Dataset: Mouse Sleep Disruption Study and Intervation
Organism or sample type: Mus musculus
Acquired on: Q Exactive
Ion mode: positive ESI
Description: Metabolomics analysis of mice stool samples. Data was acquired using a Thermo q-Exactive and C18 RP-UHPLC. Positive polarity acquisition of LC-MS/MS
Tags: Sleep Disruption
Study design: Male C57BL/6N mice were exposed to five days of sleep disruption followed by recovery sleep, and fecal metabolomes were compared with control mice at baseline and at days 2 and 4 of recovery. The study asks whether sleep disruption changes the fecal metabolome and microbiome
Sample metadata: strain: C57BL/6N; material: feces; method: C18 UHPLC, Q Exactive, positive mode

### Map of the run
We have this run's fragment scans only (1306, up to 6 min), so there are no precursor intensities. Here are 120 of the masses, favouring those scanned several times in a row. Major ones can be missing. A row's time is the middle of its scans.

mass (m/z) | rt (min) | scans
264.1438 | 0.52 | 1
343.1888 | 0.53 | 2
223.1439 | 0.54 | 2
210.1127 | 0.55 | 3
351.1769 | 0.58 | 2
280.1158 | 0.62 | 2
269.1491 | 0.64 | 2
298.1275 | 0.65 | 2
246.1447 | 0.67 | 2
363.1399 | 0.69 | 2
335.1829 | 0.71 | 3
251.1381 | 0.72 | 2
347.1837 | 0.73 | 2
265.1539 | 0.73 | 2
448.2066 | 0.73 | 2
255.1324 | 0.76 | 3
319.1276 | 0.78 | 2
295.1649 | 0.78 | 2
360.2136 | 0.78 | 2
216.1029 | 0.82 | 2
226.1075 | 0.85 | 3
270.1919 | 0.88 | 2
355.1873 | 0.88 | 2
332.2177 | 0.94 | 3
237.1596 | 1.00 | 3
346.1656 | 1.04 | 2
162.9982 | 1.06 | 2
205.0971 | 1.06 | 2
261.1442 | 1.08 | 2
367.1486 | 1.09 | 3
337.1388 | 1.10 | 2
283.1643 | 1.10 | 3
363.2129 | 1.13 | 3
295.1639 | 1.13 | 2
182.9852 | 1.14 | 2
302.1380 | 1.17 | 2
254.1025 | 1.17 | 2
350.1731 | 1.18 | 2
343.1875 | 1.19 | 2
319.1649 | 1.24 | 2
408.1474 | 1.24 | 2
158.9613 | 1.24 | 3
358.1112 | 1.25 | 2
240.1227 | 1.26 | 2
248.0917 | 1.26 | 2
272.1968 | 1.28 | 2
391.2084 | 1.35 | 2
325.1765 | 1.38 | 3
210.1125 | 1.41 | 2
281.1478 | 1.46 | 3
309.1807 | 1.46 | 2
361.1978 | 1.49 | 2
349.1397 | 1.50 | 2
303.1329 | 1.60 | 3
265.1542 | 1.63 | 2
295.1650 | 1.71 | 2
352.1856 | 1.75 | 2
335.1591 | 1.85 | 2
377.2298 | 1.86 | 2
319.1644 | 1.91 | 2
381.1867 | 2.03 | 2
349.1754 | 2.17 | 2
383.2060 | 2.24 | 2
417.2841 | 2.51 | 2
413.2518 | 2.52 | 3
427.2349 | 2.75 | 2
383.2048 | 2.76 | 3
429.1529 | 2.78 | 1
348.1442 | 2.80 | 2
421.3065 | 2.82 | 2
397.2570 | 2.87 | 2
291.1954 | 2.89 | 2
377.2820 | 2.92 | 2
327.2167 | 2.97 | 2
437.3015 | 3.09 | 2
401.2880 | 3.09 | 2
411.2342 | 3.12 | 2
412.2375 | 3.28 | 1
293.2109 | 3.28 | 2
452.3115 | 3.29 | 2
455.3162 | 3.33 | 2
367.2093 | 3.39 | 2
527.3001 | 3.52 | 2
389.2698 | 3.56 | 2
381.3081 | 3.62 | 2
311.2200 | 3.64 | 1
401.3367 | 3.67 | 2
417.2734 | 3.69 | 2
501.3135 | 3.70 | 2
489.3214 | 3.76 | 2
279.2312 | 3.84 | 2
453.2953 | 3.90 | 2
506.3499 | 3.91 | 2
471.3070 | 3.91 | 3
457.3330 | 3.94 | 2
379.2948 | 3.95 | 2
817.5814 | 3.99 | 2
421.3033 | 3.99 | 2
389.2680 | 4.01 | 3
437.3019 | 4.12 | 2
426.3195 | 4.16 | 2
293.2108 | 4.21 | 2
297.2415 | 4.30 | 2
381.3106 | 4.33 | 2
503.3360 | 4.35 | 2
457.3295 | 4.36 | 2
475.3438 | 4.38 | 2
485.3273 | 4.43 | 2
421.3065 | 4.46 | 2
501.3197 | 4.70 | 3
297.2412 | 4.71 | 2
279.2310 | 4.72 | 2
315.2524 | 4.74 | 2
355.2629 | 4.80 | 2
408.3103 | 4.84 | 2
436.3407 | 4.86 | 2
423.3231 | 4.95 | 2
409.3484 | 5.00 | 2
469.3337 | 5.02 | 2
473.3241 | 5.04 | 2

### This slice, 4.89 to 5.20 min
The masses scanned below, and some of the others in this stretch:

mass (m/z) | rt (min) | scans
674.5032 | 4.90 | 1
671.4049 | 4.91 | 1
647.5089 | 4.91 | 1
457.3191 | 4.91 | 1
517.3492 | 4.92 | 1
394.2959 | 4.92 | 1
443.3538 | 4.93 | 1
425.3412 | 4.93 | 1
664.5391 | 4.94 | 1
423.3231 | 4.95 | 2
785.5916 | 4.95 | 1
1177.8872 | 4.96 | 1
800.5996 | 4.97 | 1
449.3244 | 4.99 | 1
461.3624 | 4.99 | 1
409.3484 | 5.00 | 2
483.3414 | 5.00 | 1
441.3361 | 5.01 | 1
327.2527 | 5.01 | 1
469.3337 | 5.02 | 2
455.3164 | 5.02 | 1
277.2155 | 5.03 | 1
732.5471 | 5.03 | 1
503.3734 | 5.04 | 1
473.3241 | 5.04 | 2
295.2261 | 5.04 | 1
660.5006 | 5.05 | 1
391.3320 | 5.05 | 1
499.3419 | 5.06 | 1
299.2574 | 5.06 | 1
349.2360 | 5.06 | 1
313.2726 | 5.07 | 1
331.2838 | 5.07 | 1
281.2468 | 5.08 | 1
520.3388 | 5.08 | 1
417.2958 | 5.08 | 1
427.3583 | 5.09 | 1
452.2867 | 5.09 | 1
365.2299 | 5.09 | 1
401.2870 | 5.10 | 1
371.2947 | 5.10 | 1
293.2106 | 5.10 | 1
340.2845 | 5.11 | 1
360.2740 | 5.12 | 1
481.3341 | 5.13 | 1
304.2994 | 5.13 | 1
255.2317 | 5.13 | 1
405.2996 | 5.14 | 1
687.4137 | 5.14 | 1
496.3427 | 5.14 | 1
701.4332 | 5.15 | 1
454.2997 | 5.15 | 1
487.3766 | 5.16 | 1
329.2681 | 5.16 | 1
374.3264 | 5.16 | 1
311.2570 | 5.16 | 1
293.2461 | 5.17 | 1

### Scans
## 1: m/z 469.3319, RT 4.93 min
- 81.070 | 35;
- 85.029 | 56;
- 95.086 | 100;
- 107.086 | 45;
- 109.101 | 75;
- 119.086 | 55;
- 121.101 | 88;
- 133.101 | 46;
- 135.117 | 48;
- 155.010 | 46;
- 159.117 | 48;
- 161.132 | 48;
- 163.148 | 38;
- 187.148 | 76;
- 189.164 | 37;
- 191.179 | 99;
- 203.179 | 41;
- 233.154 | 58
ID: Low-mass fragments fit 163.148 C12H19+, 161.132 C12H17+, 159.117 C12H15+, 135.117 C10H15+, 133.101 C10H13+, 121.101 C9H13+, 119.086 C9H11+, 109.101 C8H13+, 107.086 C8H11+, 95.086 C7H11+, 85.029 C4H5O2+, 81.070 C6H9+.

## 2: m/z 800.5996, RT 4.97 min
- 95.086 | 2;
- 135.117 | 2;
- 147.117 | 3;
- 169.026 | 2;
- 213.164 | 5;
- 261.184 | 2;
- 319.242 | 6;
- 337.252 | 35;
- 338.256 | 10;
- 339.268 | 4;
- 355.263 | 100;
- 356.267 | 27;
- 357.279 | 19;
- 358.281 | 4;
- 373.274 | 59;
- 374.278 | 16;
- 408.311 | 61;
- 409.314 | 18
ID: Ion formula probably C48H82NO8+. This ion alone may not settle the call. Estimated probability 0.66.
Assigned peaks:
- 213.164 C16H21+
- 319.242 C24H31+
- 337.252 C24H33O+
- 355.263 C24H35O2+
- 357.279 C24H37O2+
- 373.274 C24H37O3+
- 408.311 C24H42NO4+

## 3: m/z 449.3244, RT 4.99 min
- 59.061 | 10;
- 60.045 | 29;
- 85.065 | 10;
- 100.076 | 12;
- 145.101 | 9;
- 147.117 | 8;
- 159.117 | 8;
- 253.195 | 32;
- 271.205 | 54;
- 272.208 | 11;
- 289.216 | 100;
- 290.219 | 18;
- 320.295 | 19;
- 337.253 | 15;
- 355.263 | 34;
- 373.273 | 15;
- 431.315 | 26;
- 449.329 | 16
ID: Likely formula C27H44O5 ([M+H]+, ion C27H45O5+). Estimated probability 0.98.
Assigned peaks:
- 85.065 C5H9O+
- 145.101 C11H13+
- 147.117 C11H15+
- 159.117 C12H15+
- 271.205 C19H27O+
- 289.216 C19H29O2+
- 337.253 C24H33O+
- 355.263 C24H35O2+
- 373.273 C24H37O3+ loss of C3H8O2
- 431.315 C27H43O4+ loss of H2O
- 449.329 C27H45O5+ precursor

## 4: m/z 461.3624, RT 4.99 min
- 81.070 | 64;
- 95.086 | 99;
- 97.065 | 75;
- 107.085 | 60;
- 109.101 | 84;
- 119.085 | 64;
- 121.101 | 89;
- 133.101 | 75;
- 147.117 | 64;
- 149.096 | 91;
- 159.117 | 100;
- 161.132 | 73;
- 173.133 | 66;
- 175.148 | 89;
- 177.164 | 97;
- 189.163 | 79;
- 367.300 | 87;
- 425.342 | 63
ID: Likely formula C29H48O4 ([M+H]+, ion C29H49O4+). Estimated probability 0.73.
Assigned peaks:
- 81.070 C6H9+
- 95.086 C7H11+
- 97.065 C6H9O+
- 107.085 C8H11+
- 109.101 C8H13+
- 119.085 C9H11+
- 121.101 C9H13+
- 133.101 C10H13+
- 147.117 C11H15+
- 149.096 C10H13O+
- 159.117 C12H15+
- 161.132 C12H17+
- 173.133 C13H17+
- 175.148 C13H19+
- 177.164 C13H21+
- 189.163 C14H21+
- 367.300 C26H39O+
- 425.342 C29H45O2+ loss of 2 H2O

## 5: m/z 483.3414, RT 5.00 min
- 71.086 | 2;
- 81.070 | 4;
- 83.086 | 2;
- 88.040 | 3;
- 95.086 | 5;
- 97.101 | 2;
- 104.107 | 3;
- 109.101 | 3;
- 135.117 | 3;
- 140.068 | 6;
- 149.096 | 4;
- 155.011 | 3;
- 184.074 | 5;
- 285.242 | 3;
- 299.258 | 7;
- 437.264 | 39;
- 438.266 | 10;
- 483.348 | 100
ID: Appears at about the same time as scan 4, and the two masses fit one molecule, C29H48O4, as [M+H]+ there and [M+Na]+ here. Without that clue: Low-mass fragments fit 135.117 C10H15+, 109.101 C8H13+, 104.107 C5H14NO+, 97.101 C7H13+, 95.086 C7H11+, 88.040 C3H6NO2+, 83.086 C6H11+, 81.070 C6H9+, 71.086 C5H11+.

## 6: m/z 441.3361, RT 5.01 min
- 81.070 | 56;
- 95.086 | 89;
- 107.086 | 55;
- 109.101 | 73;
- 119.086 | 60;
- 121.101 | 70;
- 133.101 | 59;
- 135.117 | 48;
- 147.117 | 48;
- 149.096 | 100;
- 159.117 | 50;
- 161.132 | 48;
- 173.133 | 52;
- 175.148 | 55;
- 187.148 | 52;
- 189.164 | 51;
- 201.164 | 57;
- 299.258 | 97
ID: Ion formula C29H45O3+; adduct and structure open. This scan alone may not settle the call. Estimated probability 0.95.
Assigned peaks:
- 81.070 C6H9+
- 95.086 C7H11+
- 107.086 C8H11+
- 109.101 C8H13+
- 119.086 C9H11+
- 121.101 C9H13+
- 133.101 C10H13+
- 135.117 C10H15+
- 147.117 C11H15+
- 149.096 C10H13O+
- 159.117 C12H15+
- 161.132 C12H17+
- 173.133 C13H17+
- 175.148 C13H19+
- 187.148 C14H19+
- 189.164 C14H21+
- 201.164 C15H21+
- 299.258 C18H35O3+

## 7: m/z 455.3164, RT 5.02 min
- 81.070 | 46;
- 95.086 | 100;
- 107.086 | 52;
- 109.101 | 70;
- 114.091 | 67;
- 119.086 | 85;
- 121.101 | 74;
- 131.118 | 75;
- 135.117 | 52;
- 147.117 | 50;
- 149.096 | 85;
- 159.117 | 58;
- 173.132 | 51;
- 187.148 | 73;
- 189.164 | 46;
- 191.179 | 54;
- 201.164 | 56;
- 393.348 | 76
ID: Low-mass fragments fit 173.132 C13H17+, 159.117 C12H15+, 147.117 C11H15+, 135.117 C10H15+, 121.101 C9H13+, 119.086 C9H11+, 109.101 C8H13+, 107.086 C8H11+, 95.086 C7H11+, 81.070 C6H9+.

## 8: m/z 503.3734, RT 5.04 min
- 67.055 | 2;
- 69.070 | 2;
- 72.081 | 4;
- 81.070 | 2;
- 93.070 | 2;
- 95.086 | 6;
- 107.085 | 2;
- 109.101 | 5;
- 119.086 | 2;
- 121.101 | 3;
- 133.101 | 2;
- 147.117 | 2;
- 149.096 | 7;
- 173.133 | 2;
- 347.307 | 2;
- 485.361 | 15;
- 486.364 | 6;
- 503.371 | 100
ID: Ranked ion formulas (unconfirmed): C32H47N4O+ 0.10. Low-mass fragments fit 173.133 C13H17+, 149.096 C10H13O+, 147.117 C11H15+, 133.101 C10H13+, 121.101 C9H13+, 119.086 C9H11+, 109.101 C8H13+, 107.085 C8H11+, 95.086 C7H11+, 93.070 C7H9+, 81.070 C6H9+, 72.081 C4H10N+, 69.070 C5H9+, 67.055 C5H7+.

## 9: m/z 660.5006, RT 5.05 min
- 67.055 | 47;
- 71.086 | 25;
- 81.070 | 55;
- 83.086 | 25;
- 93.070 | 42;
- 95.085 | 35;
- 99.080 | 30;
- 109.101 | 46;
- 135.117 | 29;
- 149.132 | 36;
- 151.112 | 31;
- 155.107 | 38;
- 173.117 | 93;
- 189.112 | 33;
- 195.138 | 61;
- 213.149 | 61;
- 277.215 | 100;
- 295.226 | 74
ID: Ranked ion formulas (unconfirmed): C36H70NO9+ 0.23. Low-mass fragments fit 149.132 C11H17+, 135.117 C10H15+, 109.101 C8H13+, 95.085 C7H11+, 93.070 C7H9+, 83.086 C6H11+, 81.070 C6H9+, 71.086 C5H11+, 67.055 C5H7+.

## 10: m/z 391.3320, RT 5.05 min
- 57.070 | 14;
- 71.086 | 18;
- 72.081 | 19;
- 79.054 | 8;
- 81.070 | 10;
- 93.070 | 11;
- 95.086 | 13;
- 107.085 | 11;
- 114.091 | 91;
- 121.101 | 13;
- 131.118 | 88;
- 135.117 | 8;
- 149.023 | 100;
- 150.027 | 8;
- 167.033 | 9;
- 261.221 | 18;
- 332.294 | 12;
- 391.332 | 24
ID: Likely formula C24H42N2O2 ([M+H]+, ion C24H43N2O2+). Estimated probability 0.90.
Assigned peaks:
- 57.070 C4H9+
- 71.086 C5H11+
- 72.081 C4H10N+
- 79.054 C6H7+
- 81.070 C6H9+
- 93.070 C7H9+
- 95.086 C7H11+
- 107.085 C8H11+
- 114.091 C6H12NO+
- 121.101 C9H13+
- 131.118 C6H15N2O+
- 135.117 C10H15+
- 261.221 C18H29O+
- 332.294 C22H38NO+ loss of C2H5NO
- 391.332 C24H43N2O2+ precursor

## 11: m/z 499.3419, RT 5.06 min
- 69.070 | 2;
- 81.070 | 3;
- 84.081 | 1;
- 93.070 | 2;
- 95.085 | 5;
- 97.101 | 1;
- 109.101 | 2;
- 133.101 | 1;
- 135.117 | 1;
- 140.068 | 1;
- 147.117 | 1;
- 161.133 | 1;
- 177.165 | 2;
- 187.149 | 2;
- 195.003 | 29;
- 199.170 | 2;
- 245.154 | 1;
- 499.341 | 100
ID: Ion formula probably C31H47O5+. This scan alone may not settle the call.

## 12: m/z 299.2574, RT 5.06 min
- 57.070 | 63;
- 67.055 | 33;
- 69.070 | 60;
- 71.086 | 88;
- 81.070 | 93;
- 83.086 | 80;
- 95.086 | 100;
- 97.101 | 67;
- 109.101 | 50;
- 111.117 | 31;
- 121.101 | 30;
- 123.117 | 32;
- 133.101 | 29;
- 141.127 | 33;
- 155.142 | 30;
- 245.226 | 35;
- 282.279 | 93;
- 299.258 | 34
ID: Likely formula C18H34O3 ([M+H]+, ion C18H35O3+). Estimated probability 0.83. Class: Fatty Acyls.
Assigned peaks:
- 57.070 C4H9+
- 67.055 C5H7+
- 69.070 C5H9+
- 71.086 C5H11+
- 81.070 C6H9+
- 83.086 C6H11+
- 95.086 C7H11+
- 97.101 C7H13+
- 109.101 C8H13+
- 111.117 C8H15+
- 121.101 C9H13+
- 123.117 C9H15+
- 133.101 C10H13+
- 141.127 C9H17O+
- 155.142 C10H19O+
- 245.226 C18H29+ loss of 3 H2O
- 299.258 C18H35O3+ precursor
Structure candidates for C18H34O3 [M+H]+, most likely first:
- 9-Oxooctadecanoic acid, CCCCCCCCCC(=O)CCCCCCCC(=O)O 0.46
- 10-Oxooctadecanoic acid, CCCCCCCCC(=O)CCCCCCCCC(=O)O 0.05
- FA 18:1+1O, CCCCCCCCC1OC1CCCCCCCC(=O)O 0.04
- other 0.45

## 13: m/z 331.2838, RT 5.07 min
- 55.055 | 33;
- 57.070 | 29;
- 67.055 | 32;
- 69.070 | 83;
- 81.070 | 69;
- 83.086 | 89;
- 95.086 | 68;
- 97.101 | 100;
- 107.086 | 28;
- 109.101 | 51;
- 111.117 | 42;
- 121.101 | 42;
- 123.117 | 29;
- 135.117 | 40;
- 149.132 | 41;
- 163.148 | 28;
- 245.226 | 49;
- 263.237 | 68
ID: Likely formula C19H38O4 ([M+H]+, ion C19H39O4+). Estimated probability 1.00. Class: Fatty Acyls.
Assigned peaks:
- 55.055 C4H7+
- 57.070 C4H9+
- 67.055 C5H7+
- 69.070 C5H9+
- 81.070 C6H9+
- 83.086 C6H11+
- 95.086 C7H11+
- 97.101 C7H13+
- 107.086 C8H11+
- 109.101 C8H13+
- 111.117 C8H15+
- 121.101 C9H13+
- 123.117 C9H15+
- 135.117 C10H15+
- 149.132 C11H17+
- 163.148 C12H19+
- 245.226 C18H29+
- 263.237 C18H31O+
Structure candidates for C19H38O4 [M+H]+, most likely first:
- methyl 9,18-dihydroxyoctadecanoate, COC(=O)CCCCCCCC(O)CCCCCCCCCO 0.18
- methyl 10,18-dihydroxyoctadecanoate, COC(=O)CCCCCCCCC(O)CCCCCCCCO 0.16
- methyl 9,10-dihydroxyoctadecanoate, CCCCCCCCC(O)C(O)CCCCCCCC(=O)OC 0.04
- other 0.62

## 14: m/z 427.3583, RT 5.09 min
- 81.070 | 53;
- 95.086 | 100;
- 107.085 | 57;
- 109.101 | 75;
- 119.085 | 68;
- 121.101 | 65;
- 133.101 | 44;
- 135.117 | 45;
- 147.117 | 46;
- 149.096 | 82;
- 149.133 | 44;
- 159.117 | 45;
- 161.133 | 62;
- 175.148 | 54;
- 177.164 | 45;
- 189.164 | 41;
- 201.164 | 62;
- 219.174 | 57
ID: Level 3: related to the [M+H]+ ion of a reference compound, CC(=CCCC(C)C1CCC2(C)C3=CCC4C(C)(C)C(=O)CCC4(C)C3CCC12C)C(=O)O, with -CO (-27.9949 Da). That gives C29H46O2 ([M+H]+). The formula is firmer than the structure.
Assigned peaks:
- 81.070 C6H9+
- 95.086 C7H11+
- 107.085 C8H11+
- 109.101 C8H13+
- 119.085 C9H11+
- 121.101 C9H13+
- 133.101 C10H13+
- 135.117 C10H15+
- 147.117 C11H15+
- 149.096 C10H13O+
- 149.133 C11H17+
- 159.117 C12H15+
- 161.133 C12H17+
- 175.148 C13H19+
- 177.164 C13H21+
- 189.164 C14H21+
- 201.164 C15H21+
- 219.174 C15H23O+

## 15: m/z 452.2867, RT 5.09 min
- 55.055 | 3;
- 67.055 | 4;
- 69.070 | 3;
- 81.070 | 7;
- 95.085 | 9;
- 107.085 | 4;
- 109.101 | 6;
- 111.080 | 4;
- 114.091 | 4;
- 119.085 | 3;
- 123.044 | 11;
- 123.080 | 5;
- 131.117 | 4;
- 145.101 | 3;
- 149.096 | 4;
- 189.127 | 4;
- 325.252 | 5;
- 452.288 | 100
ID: Low-mass fragments fit 145.101 C11H13+, 119.085 C9H11+, 109.101 C8H13+, 107.085 C8H11+, 95.085 C7H11+, 81.070 C6H9+, 69.070 C5H9+, 67.055 C5H7+, 55.055 C4H7+.

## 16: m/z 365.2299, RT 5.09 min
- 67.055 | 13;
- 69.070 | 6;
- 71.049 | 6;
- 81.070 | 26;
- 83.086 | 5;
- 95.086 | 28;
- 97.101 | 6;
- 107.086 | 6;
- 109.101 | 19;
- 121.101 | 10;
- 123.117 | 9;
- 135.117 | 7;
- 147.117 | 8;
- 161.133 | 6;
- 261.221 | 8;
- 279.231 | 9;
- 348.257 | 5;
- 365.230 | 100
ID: Ion formula C19H34NaO5+; adduct and structure open. This ion alone may not settle the call. Estimated probability 0.93.
Assigned peaks:
- 67.055 C5H7+
- 69.070 C5H9+
- 71.049 C4H7O+
- 81.070 C6H9+
- 83.086 C6H11+
- 95.086 C7H11+
- 97.101 C7H13+
- 107.086 C8H11+
- 109.101 C8H13+
- 121.101 C9H13+
- 123.117 C9H15+
- 135.117 C10H15+
- 147.117 C11H15+
- 161.133 C12H17+
- 261.221 C18H29O+
- 279.231 C18H31O2+ loss of CH3NaO3
- 365.230 C19H34NaO5+ precursor

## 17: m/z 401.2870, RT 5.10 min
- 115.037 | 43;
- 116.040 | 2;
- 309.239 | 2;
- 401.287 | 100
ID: Ion formula probably C20H42NaO6+. Estimated probability 0.68.
Assigned peaks:
- 115.037 C3H8NaO3+
- 309.239 C17H34NaO3+ loss of C3H8O3
- 401.287 C20H42NaO6+ precursor

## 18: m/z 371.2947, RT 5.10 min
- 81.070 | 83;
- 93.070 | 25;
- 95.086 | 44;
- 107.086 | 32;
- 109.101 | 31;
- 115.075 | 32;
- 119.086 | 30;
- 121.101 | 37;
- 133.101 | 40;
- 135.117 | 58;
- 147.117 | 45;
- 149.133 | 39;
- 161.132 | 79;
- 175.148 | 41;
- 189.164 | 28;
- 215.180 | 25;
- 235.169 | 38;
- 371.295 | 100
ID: Ion formula C25H39O2+; adduct and structure open. Estimated probability 1.00. Class: Steroids and steroid derivatives.
Assigned peaks:
- 81.070 C6H9+
- 93.070 C7H9+
- 95.086 C7H11+
- 107.086 C8H11+
- 109.101 C8H13+
- 115.075 C6H11O2+
- 119.086 C9H11+
- 121.101 C9H13+
- 133.101 C10H13+
- 135.117 C10H15+
- 147.117 C11H15+
- 149.133 C11H17+
- 161.132 C12H17+
- 175.148 C13H19+
- 189.164 C14H21+
- 215.180 C16H23+
- 235.169 C15H23O2+
- 371.295 C25H39O2+ precursor

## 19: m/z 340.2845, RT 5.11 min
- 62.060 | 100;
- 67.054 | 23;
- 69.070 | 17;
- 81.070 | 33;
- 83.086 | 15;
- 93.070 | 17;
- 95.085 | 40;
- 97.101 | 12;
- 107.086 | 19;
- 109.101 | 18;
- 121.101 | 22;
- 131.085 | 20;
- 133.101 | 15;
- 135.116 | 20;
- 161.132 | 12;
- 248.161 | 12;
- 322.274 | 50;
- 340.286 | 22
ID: Likely formula C20H37NO3 ([M+H]+, ion C20H38NO3+). Estimated probability 0.80. Class: Organonitrogen compounds.
Assigned peaks:
- 62.060 C2H8NO+
- 67.054 C5H7+
- 69.070 C5H9+
- 81.070 C6H9+
- 83.086 C6H11+
- 93.070 C7H9+
- 95.085 C7H11+
- 97.101 C7H13+
- 107.086 C8H11+
- 109.101 C8H13+
- 121.101 C9H13+
- 131.085 C10H11+
- 133.101 C10H13+
- 135.116 C10H15+
- 161.132 C12H17+
- 322.274 C20H36NO2+ loss of H2O
- 340.286 C20H38NO3+ precursor

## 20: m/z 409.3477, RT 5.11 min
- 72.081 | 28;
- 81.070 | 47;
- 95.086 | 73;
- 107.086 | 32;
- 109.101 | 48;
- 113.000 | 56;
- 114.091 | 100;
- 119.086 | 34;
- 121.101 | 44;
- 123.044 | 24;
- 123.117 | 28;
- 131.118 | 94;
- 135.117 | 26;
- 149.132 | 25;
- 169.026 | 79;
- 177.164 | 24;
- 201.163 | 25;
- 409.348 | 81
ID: Ion formula C29H45O+; adduct and structure open. This scan alone may not settle the call. Estimated probability 0.94.
Assigned peaks:
- 81.070 C6H9+
- 95.086 C7H11+
- 107.086 C8H11+
- 109.101 C8H13+
- 119.086 C9H11+
- 121.101 C9H13+
- 123.117 C9H15+
- 135.117 C10H15+
- 149.132 C11H17+
- 177.164 C13H21+
- 201.163 C15H21+
- 409.348 C29H45O+ precursor

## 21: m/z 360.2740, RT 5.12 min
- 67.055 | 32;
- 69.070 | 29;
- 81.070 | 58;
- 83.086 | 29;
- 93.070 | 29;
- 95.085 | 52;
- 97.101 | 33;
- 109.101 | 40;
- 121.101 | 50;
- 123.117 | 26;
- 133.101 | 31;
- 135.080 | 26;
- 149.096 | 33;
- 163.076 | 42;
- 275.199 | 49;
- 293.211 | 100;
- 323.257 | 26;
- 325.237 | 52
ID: Likely formula C19H34O5 ([M+NH4]+, ion C19H38NO5+). Estimated probability 0.97.
Assigned peaks:
- 67.055 C5H7+
- 69.070 C5H9+
- 81.070 C6H9+
- 83.086 C6H11+
- 93.070 C7H9+
- 95.085 C7H11+
- 97.101 C7H13+
- 109.101 C8H13+
- 121.101 C9H13+
- 123.117 C9H15+
- 133.101 C10H13+
- 135.080 C9H11O+
- 149.096 C10H13O+
- 163.076 C10H11O2+
- 275.199 C18H27O2+
- 293.211 C18H29O3+
- 325.237 C19H33O4+ loss of H2O + NH3

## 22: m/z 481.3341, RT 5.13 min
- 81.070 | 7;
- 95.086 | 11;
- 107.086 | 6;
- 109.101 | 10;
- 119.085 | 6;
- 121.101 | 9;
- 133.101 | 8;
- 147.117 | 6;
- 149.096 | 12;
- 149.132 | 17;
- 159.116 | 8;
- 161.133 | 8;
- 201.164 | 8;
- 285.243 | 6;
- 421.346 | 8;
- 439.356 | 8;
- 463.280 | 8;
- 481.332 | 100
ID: Low-mass fragments fit 161.133 C12H17+, 159.116 C12H15+, 149.132 C11H17+, 149.096 C10H13O+, 147.117 C11H15+, 133.101 C10H13+, 121.101 C9H13+, 119.085 C9H11+, 109.101 C8H13+, 107.086 C8H11+, 95.086 C7H11+, 81.070 C6H9+.

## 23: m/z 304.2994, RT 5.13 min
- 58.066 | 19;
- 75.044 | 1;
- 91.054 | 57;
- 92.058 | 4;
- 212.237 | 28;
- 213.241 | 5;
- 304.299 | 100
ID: Likely Benzododecinium, CCCCCCCCCCCC[N+](C)(C)Cc1ccccc1 or a close isomer (C21H38N, [M]+). Estimated probability 0.83. Class: Benzene and substituted derivatives.
Assigned peaks:
- 58.066 C3H8N+
- 91.054 C7H7+
- 212.237 C14H30N+ loss of C7H8
- 304.299 C21H38N+ precursor

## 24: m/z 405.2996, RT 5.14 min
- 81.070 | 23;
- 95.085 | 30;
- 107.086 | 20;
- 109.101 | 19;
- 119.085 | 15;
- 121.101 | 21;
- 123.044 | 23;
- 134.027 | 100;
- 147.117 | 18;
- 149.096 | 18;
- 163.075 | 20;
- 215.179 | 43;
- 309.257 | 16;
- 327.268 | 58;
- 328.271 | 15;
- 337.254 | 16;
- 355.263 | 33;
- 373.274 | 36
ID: Ion formula C25H41O4+; adduct and structure open. Estimated probability 0.99. Class: Steroids and steroid derivatives.
Assigned peaks:
- 81.070 C6H9+
- 95.085 C7H11+
- 107.086 C8H11+
- 109.101 C8H13+
- 119.085 C9H11+
- 121.101 C9H13+
- 123.044 C7H7O2+
- 147.117 C11H15+
- 149.096 C10H13O+
- 163.075 C10H11O2+
- 215.179 C16H23+
- 309.257 C23H33+
- 327.268 C23H35O+ loss of C2H6O3
- 337.254 C24H33O+
- 355.263 C24H35O2+
- 373.274 C24H37O3+ loss of CH4O

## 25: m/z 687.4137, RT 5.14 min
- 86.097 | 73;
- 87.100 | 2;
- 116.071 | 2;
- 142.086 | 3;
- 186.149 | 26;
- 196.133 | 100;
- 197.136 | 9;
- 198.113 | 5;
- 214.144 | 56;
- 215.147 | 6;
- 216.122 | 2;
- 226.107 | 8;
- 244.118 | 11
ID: Likely formula C33H55N3O11 ([M+NH4]+, ion C33H59N4O11+). Estimated probability 0.94. Class: Peptidomimetics.
Assigned peaks:
- 86.097 C5H12N+
- 186.149 C10H20NO2+
- 196.133 C11H18NO2+
- 198.113 C10H16NO3+
- 214.144 C11H20NO3+
- 226.107 C11H16NO4+
- 244.118 C11H18NO5+
Structure candidates for C33H55N3O11 [M+NH4]+, most likely first:
- CC(C)C1OC(=O)C(C(C)C)N(C)C(=O)C(C(C)C)OC(=O)C(C(C)C(=O)O)N(C)C(=O)C(C(C)C)OC(=O)C(C(C)C)N(C)C1=O (in silico) 0.20
- CC(C)C1OC(=O)C(C(C)C)N(C)C(=O)C(C(C)C)OC(=O)C(C(C)C)N(C)C(=O)C(C(C)C(=O)O)OC(=O)C(C(C)C)N(C)C1=O (in silico) 0.03
- other 0.77

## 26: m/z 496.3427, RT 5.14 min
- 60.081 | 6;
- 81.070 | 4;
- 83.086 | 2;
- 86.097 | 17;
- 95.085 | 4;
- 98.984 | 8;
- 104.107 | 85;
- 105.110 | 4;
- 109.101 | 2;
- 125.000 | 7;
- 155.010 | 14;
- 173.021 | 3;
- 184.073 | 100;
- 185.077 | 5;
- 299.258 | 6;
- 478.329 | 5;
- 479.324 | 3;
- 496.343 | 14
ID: Ion formula C24H51NO7P+; adduct and structure open. Estimated probability 1.00. Class: Glycerophospholipids.
Assigned peaks:
- 60.081 C3H10N+
- 86.097 C5H12N+
- 95.085 C7H11+
- 98.984 H4O4P+
- 104.107 C5H14NO+
- 125.000 C2H6O4P+
- 155.010 C3H8O5P+
- 184.073 C5H15NO4P+
- 299.258 C18H35O3+
- 478.329 C24H49NO6P+ loss of H2O
- 496.343 C24H51NO7P+ precursor

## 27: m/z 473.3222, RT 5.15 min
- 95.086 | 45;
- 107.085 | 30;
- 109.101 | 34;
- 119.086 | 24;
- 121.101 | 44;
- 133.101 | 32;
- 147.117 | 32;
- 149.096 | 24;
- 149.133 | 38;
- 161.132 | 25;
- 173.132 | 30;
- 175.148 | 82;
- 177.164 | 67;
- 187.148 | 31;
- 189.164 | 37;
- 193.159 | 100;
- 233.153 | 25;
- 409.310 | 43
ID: Likely formula C29H44O5 ([M+H]+, ion C29H45O5+). Estimated probability 0.96. Class: Prenol lipids.
Assigned peaks:
- 95.086 C7H11+
- 107.085 C8H11+
- 109.101 C8H13+
- 119.086 C9H11+
- 121.101 C9H13+
- 133.101 C10H13+
- 147.117 C11H15+
- 149.096 C10H13O+
- 149.133 C11H17+
- 161.132 C12H17+
- 173.132 C13H17+
- 175.148 C13H19+
- 177.164 C13H21+
- 187.148 C14H19+
- 189.164 C14H21+
- 193.159 C13H21O+
- 233.153 C15H21O2+
- 409.310 C28H41O2+ loss of CH2O2 + H2O

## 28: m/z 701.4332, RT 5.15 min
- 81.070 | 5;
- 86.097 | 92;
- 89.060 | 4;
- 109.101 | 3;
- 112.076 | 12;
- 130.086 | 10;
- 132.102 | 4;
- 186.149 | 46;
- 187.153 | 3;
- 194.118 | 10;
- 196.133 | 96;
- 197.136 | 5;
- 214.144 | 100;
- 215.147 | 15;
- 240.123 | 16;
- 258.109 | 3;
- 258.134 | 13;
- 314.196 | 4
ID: Likely formula C34H57N3O11 ([M+NH4]+, ion C34H61N4O11+). Estimated probability 0.94. Class: Peptidomimetics.
Assigned peaks:
- 81.070 C6H9+
- 86.097 C5H12N+
- 112.076 C6H10NO+
- 186.149 C10H20NO2+
- 194.118 C11H16NO2+
- 196.133 C11H18NO2+
- 214.144 C11H20NO3+
- 240.123 C12H18NO4+
- 258.134 C12H20NO5+
Structure candidates for C34H57N3O11 [M+NH4]+, most likely first:
- CCC(C(=O)O)C1C(=O)OC(C(C)C)C(=O)N(C)C(C(C)C)C(=O)OC(C(C)C)C(=O)N(C)C(C(C)C)C(=O)OC(C(C)C)C(=O)N1C (in silico) 0.06
- CC(C)C1OC(=O)C(C(C)C)N(C)C(=O)C(C(C)C)OC(=O)C(C(C)CC(=O)O)N(C)C(=O)C(C(C)C)OC(=O)C(C(C)C)N(C)C1=O (in silico) 0.04
- CCC(C(=O)O)C1OC(=O)C(C(C)C)N(C)C(=O)C(C(C)C)OC(=O)C(C(C)C)N(C)C(=O)C(C(C)C)OC(=O)C(C(C)C)N(C)C1=O (in silico) 0.03
- other 0.87

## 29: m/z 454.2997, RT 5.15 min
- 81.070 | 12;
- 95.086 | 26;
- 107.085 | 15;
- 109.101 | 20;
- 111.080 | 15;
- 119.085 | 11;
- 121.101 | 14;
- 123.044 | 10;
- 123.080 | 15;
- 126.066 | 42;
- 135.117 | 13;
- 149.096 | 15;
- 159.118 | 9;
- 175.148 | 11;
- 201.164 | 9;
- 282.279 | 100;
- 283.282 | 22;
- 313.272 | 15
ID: Low-mass fragments fit 159.118 C12H15+, 135.117 C10H15+, 121.101 C9H13+, 119.085 C9H11+, 109.101 C8H13+, 107.085 C8H11+, 95.086 C7H11+, 81.070 C6H9+.

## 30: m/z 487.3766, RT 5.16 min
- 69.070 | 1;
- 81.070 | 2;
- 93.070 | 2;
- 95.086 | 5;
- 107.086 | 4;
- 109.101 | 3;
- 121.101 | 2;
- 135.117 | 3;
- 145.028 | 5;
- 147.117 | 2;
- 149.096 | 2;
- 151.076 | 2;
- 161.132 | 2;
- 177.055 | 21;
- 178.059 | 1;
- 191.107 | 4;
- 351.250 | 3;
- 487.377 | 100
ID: Ion formula C31H51O4+; adduct and structure open. This scan alone may not settle the call. Estimated probability 0.91.
Assigned peaks:
- 69.070 C5H9+
- 81.070 C6H9+
- 93.070 C7H9+
- 95.086 C7H11+
- 107.086 C8H11+
- 109.101 C8H13+
- 121.101 C9H13+
- 135.117 C10H15+
- 145.028 C9H5O2+
- 147.117 C11H15+
- 149.096 C10H13O+
- 151.076 C9H11O2+
- 161.132 C12H17+
- 177.055 C10H9O3+
- 191.107 C12H15O2+
- 487.377 C31H51O4+ precursor

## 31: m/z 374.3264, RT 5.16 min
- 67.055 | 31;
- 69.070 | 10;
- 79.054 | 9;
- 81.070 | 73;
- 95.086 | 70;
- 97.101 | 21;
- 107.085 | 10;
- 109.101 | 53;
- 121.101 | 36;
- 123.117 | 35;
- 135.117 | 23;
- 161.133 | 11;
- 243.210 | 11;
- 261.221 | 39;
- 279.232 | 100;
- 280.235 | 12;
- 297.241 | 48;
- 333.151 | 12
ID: Likely formula C21H40O4 ([M+NH4]+, ion C21H44NO4+). Estimated probability 0.87.
Assigned peaks:
- 67.055 C5H7+
- 69.070 C5H9+
- 79.054 C6H7+
- 81.070 C6H9+
- 95.086 C7H11+
- 97.101 C7H13+
- 107.085 C8H11+
- 109.101 C8H13+
- 121.101 C9H13+
- 123.117 C9H15+
- 135.117 C10H15+
- 161.133 C12H17+
- 243.210 C18H27+
- 261.221 C18H29O+
- 279.232 C18H31O2+
- 297.241 C18H33O3+

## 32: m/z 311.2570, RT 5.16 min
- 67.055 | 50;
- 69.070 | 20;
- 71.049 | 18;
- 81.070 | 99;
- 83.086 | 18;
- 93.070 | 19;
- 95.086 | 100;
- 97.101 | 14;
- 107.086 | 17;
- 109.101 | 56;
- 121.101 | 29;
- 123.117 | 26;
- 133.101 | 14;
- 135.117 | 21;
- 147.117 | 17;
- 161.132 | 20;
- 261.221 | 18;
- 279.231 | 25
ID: Ion formula C19H35O3+; adduct and structure open. Estimated probability 1.00. Class: Fatty Acyls.
Assigned peaks:
- 67.055 C5H7+
- 69.070 C5H9+
- 71.049 C4H7O+
- 81.070 C6H9+
- 83.086 C6H11+
- 93.070 C7H9+
- 95.086 C7H11+
- 97.101 C7H13+
- 107.086 C8H11+
- 109.101 C8H13+
- 121.101 C9H13+
- 123.117 C9H15+
- 133.101 C10H13+
- 135.117 C10H15+
- 147.117 C11H15+
- 161.132 C12H17+
- 261.221 C18H29O+
- 279.231 C18H31O2+ loss of CH4O

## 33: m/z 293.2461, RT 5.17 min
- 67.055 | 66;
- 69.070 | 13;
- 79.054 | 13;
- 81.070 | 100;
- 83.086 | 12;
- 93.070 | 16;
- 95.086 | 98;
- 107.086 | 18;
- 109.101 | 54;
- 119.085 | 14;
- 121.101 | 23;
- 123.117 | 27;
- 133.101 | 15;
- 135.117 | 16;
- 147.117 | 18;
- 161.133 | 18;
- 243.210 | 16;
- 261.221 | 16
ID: A weak lead: FA 18:3 methyl ester, C19H32O2, [M+H]+. Estimated probability 0.58.
Assigned peaks:
- 67.055 C5H7+
- 69.070 C5H9+
- 79.054 C6H7+
- 81.070 C6H9+
- 83.086 C6H11+
- 93.070 C7H9+
- 95.086 C7H11+
- 107.086 C8H11+
- 109.101 C8H13+
- 119.085 C9H11+
- 121.101 C9H13+
- 123.117 C9H15+
- 133.101 C10H13+
- 135.117 C10H15+
- 147.117 C11H15+
- 161.133 C12H17+
- 243.210 C18H27+
- 261.221 C18H29O+ loss of CH4O

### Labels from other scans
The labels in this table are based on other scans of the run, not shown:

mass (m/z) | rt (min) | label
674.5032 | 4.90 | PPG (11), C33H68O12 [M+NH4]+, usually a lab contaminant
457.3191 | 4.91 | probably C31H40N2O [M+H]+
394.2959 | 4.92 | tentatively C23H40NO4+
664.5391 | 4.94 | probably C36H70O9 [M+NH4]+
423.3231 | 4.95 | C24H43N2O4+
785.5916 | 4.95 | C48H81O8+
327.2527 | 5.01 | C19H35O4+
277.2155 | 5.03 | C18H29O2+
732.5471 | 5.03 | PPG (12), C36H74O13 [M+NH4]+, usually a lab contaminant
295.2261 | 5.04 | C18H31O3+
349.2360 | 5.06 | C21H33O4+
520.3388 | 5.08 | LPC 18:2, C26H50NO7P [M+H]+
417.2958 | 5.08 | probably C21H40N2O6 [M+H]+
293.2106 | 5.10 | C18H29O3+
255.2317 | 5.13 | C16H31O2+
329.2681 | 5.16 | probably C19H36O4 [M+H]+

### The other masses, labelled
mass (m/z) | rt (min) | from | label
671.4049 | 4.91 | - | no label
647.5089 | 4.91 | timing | probably [M+H]+ of the molecule that gives 664.5391 (C36H70O9)
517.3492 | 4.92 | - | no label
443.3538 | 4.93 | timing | probably [M+H-H2O]+ of the molecule that gives 461.3624 (C29H48O4)
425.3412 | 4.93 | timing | probably [M+H-2H2O]+ of the molecule that gives 461.3624 (C29H48O4)
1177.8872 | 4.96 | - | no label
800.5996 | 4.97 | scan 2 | tentatively C48H82NO8+
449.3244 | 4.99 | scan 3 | probably C27H44O5 [M+H]+
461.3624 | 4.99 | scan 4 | probably C29H48O4 [M+H]+
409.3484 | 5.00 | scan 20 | probably C29H45O+
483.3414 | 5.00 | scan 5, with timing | probably [M+Na]+ of the molecule that gives 461.3624 (C29H48O4)
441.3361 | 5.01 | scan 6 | probably C29H45O3+
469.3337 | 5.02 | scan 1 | no label
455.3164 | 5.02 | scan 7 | no label
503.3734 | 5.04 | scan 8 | no label
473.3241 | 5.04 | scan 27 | probably C29H44O5 [M+H]+
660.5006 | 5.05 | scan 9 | no label
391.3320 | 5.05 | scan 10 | probably C24H42N2O2 [M+H]+
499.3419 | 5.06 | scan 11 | tentatively C31H47O5+
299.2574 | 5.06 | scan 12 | probably C18H34O3 [M+H]+
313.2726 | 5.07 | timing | probably [M+H-H2O]+ of the molecule that gives 331.2838 (C19H38O4)
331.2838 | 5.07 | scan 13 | probably C19H38O4 [M+H]+
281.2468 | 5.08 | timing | probably [M+H-H2O]+ of the molecule that gives 299.2574 (C18H34O3)
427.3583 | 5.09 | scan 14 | probably C29H46O2 [M+H]+
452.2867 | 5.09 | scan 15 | no label
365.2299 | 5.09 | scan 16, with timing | probably [M+Na]+ of the molecule that gives 360.2740 (C19H34O5)
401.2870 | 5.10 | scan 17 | tentatively C20H42NaO6+
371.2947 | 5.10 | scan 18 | C25H39O2+
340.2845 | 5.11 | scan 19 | probably C20H37NO3 [M+H]+
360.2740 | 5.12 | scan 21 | probably C19H34O5 [M+NH4]+
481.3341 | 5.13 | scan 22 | no label
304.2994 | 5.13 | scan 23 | likely Benzododecinium or an isomer, C21H38N [M]+, usually a lab contaminant
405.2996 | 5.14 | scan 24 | C25H41O4+
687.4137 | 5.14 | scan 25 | probably C33H55N3O11 [M+NH4]+
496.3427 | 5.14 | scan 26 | C24H51NO7P+
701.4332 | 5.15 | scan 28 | probably C34H57N3O11 [M+NH4]+
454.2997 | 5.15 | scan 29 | no label
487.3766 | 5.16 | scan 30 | probably C31H51O4+
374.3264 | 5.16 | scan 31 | probably C21H40O4 [M+NH4]+
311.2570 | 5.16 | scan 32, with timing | probably [M+H-H2O]+ of the molecule that gives 329.2681 (C19H36O4)
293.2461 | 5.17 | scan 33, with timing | tentatively FA 18:3 methyl ester, C19H32O2 [M+H]+, though it may just be [M+H-2H2O]+ of the molecule that gives 329.2681 (C19H36O4)

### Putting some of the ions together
- At 4.94 min, 2 masses probably come from one molecule, C36H70O9: 664.5391 [M+NH4]+ and 647.5089 [M+H]+.
- At 4.99 min, 4 masses probably come from one molecule, C29H48O4: 461.3624 [M+H]+, 483.3414 [M+Na]+, 443.3538 [M+H-H2O]+ and 425.3412 [M+H-2H2O]+.
- At 5.06 min, 2 masses probably come from one molecule, C18H34O3: 299.2574 [M+H]+ and 281.2468 [M+H-H2O]+.
- At 5.07 min, 2 masses probably come from one molecule, C19H38O4: 331.2838 [M+H]+ and 313.2726 [M+H-H2O]+.
- At 5.12 min, 2 masses probably come from one molecule, C19H34O5: 360.2740 [M+NH4]+ and 365.2299 [M+Na]+.
- At 5.16 min, 2 masses probably come from one molecule, C19H36O4: 329.2681 [M+H]+ and 311.2570 [M+H-H2O]+.